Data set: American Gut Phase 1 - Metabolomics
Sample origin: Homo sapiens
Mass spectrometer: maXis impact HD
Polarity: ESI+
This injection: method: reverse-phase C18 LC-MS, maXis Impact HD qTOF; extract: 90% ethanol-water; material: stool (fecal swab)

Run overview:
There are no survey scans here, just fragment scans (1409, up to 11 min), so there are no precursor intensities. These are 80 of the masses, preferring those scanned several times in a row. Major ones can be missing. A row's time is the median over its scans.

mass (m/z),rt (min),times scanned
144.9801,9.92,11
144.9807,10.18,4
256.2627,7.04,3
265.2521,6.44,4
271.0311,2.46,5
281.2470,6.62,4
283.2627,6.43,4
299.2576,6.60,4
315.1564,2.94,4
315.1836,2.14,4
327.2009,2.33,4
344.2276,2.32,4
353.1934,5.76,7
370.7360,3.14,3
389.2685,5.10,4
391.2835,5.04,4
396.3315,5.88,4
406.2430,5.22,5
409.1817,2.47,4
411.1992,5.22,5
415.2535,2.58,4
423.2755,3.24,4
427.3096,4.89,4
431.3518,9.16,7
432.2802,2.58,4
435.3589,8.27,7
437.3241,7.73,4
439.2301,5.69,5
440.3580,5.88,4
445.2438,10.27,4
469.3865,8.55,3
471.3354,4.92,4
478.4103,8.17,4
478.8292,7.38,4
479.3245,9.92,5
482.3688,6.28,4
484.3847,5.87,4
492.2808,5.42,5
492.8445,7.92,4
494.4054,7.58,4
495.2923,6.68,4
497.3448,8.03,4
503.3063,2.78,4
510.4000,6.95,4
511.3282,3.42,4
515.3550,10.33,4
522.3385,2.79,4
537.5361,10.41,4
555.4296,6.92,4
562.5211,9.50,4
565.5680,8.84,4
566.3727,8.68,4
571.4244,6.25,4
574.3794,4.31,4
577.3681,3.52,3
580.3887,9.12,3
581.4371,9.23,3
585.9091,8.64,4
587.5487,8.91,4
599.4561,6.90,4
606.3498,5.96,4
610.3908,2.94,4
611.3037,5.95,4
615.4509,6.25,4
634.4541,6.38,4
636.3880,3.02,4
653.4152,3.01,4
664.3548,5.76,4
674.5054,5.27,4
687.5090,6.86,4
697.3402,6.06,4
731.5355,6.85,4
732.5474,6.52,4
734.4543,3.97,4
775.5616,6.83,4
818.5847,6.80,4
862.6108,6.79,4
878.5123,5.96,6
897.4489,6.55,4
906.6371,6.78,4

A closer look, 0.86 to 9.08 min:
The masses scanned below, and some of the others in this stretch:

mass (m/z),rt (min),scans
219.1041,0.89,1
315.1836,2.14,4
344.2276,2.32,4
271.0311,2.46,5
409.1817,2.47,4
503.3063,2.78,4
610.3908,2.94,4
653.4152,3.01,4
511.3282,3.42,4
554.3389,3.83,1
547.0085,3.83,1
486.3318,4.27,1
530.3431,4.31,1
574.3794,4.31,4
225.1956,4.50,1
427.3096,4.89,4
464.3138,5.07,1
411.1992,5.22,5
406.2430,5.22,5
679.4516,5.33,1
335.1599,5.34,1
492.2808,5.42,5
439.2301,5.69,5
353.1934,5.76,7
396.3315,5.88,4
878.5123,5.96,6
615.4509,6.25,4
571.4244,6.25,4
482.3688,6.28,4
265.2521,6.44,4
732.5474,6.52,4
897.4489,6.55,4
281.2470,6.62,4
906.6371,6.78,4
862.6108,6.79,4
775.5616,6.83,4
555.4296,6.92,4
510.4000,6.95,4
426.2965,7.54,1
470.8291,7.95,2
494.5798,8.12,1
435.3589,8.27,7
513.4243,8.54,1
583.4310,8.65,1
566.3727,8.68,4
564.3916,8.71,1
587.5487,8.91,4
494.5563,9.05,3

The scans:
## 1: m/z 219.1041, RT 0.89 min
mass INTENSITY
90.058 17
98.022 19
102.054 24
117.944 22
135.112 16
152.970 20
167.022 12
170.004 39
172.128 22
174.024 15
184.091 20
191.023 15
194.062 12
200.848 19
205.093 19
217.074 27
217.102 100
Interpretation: No confident formula. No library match.

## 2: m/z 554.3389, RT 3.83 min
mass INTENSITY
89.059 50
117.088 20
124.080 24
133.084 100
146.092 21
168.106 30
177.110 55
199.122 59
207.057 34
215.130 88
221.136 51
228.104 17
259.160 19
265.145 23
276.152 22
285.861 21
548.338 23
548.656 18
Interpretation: Small ions: 89.059 C4H9O2+. Possible markers: 89.059 (polyethylene glycol unit). No confident formula. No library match.

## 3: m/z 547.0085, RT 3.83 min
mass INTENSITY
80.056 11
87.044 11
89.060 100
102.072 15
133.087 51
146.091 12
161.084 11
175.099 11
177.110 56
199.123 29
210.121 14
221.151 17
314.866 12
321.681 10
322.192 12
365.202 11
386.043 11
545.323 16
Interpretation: Small ions: 89.060 C4H9O2+, 87.044 C4H7O2+. Possible markers: 89.060 (polyethylene glycol unit). No confident formula. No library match.

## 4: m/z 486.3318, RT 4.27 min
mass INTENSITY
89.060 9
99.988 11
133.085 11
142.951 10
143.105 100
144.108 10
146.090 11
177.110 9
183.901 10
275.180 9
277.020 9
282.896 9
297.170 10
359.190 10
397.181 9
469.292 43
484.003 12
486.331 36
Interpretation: Small ions: 89.060 C4H9O2+. No confident formula. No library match.

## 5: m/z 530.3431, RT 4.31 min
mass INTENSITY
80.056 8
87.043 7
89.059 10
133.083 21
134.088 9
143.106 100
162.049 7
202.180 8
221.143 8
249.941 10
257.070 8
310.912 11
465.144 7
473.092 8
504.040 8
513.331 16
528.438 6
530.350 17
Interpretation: Small ions: 89.059 C4H9O2+, 87.043 C4H7O2+. No confident formula. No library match.

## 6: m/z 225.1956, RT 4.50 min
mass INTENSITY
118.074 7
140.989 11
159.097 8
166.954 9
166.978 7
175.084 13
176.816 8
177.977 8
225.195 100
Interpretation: Ion formula probably C13H25N2O+. This scan alone may not settle the call.

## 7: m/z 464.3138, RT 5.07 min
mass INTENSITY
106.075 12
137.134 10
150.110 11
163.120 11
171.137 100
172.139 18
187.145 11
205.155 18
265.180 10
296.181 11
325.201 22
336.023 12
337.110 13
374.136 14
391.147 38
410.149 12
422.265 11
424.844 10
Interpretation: Mass differences fit C3H6 to 422.265. No confident formula. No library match.

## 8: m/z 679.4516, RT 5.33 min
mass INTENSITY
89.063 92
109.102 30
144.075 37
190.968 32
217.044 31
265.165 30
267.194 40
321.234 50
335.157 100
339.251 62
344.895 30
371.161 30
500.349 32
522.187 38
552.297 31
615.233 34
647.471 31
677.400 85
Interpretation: Small ions: 144.075 C5H10N3O2+, 109.102 C8H13+. No confident formula. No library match.

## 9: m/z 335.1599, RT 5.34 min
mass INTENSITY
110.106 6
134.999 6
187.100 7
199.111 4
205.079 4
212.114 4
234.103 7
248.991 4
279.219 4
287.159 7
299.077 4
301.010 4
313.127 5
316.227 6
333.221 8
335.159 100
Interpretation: Ion formula probably C20H24NaO3+. This ion alone may not settle the call.

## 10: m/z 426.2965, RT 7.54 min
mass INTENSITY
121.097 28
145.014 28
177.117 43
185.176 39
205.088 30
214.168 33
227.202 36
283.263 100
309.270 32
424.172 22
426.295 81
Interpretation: [M+Na]+ of C25H41NO3; a weak lead is Phe-C16:0, CCCCCCCCCCCCCCCC(=O)NC(Cc1ccccc1)C(=O)O or something close to it. This ion alone may not settle the call. (p = 0.60).
Assigned peaks: 426.295: precursor; 283.263: C18H35O2+ loss of C7H6NNaO; 145.014: C6H4NNaO2+•

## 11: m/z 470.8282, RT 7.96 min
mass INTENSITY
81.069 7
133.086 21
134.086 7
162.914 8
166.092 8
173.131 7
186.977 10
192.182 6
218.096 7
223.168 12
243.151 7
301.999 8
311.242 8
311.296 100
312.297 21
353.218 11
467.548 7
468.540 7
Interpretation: Small ions: 133.086 C6H13O3+, 81.069 C6H9+. Possible markers: 133.086 (polyethylene glycol unit). No confident formula. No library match.

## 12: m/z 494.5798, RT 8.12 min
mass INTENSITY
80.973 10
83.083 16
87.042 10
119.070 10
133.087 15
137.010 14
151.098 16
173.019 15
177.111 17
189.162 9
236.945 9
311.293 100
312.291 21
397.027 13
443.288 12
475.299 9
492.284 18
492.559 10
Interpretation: Small ions: 133.087 C6H13O3+, 119.070 C5H11O3+. No confident formula. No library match.

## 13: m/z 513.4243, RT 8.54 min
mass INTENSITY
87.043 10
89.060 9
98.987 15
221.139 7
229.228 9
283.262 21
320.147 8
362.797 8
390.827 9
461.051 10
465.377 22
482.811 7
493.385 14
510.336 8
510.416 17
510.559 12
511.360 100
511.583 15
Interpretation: Small ions: 89.060 C4H9O2+, 87.043 C4H7O2+. No confident formula. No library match.

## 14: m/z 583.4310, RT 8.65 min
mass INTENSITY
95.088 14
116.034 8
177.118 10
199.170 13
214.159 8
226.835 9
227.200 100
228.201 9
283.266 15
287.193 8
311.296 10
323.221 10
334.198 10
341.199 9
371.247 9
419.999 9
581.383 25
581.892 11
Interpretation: [M+K]+ of C32H64O6; a weak lead is 2-[2-[2-(2-dodecoxyethoxy)ethoxy]ethoxy]ethyl dodecanoate, CCCCCCCCCCCCOCCOCCOCCOCCOC(=O)CCCCCCCCCCC or something close to it. This scan alone may not settle the call. (p = 0.68).
Assigned peaks: 311.296: C20H39O2+; 227.200: C14H27O2+

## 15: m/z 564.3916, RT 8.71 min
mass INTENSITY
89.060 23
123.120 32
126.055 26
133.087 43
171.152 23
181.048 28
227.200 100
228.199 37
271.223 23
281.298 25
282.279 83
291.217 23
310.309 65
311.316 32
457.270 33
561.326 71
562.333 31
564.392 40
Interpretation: Small ions: 126.055 C6H8NO2+, 89.060 C4H9O2+. Possible markers: 89.060 (polyethylene glycol unit). No confident formula. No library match.

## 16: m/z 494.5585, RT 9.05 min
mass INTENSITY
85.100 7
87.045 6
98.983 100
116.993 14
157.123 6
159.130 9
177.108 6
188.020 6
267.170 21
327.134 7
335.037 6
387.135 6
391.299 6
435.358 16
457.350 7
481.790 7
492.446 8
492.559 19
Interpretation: Small ions: 87.045 C4H7O2+, 85.100 C6H13+. No confident formula. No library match.

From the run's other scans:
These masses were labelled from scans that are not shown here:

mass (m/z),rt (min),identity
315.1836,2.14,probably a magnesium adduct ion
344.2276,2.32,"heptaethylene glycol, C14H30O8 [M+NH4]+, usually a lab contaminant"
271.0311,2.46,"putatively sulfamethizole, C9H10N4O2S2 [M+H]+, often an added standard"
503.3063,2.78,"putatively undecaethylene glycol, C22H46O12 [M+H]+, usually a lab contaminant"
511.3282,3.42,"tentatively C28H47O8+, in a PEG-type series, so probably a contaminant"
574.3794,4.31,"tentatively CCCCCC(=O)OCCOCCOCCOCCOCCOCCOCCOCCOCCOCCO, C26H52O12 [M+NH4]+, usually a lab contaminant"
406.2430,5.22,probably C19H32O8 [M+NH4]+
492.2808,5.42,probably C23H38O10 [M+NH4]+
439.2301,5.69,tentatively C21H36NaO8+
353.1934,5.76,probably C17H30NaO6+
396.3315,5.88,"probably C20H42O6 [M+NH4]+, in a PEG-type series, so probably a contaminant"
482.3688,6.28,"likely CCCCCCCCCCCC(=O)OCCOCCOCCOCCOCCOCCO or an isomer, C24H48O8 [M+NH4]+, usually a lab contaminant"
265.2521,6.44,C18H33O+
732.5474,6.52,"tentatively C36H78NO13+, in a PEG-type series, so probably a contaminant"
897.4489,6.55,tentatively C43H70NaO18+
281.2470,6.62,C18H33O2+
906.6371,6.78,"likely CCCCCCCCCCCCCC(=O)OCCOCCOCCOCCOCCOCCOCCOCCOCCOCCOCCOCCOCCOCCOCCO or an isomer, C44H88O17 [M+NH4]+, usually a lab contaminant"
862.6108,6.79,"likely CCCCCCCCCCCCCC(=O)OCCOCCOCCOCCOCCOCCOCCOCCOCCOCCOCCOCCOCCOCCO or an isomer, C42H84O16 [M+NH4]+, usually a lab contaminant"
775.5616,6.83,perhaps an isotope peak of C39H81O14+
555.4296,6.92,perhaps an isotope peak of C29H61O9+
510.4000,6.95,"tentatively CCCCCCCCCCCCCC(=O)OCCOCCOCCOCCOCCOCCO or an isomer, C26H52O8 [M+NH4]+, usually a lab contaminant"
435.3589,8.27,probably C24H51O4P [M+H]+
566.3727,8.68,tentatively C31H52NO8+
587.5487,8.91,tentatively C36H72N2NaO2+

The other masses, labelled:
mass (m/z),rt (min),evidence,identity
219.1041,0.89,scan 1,unknown
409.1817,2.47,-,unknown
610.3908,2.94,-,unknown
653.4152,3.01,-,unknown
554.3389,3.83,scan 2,unknown
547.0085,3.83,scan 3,unknown
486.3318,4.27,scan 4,unknown
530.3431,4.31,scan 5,unknown
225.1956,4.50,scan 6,tentatively C13H25N2O+
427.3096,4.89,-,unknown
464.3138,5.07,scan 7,unknown
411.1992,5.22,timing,probably [M+Na]+ of the molecule that gives 406.2430 (C19H32O8)
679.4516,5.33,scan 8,unknown
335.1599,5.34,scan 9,tentatively C20H24NaO3+
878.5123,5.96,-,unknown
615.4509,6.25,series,"likely a PEG-type polymer or detergent, one of a series 44.026 Da apart in neutral mass"
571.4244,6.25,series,"likely a PEG-type polymer or detergent, one of a series 44.026 Da apart in neutral mass"
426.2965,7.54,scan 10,"tentatively Phe-C16:0 or an isomer, C25H41NO3 [M+Na]+"
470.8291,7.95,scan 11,unknown
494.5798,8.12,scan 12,unknown
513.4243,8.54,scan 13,unknown
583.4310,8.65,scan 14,"tentatively 2-[2-[2-(2-dodecoxyethoxy)ethoxy]ethoxy]ethyl dodecanoate or an isomer, C32H64O6 [M+K]+, usually a lab contaminant"
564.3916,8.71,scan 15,unknown
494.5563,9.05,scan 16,unknown

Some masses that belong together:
- At 5.22 min, 2 masses probably come from one molecule, C19H32O8: 406.2430 [M+NH4]+ and 411.1992 [M+Na]+.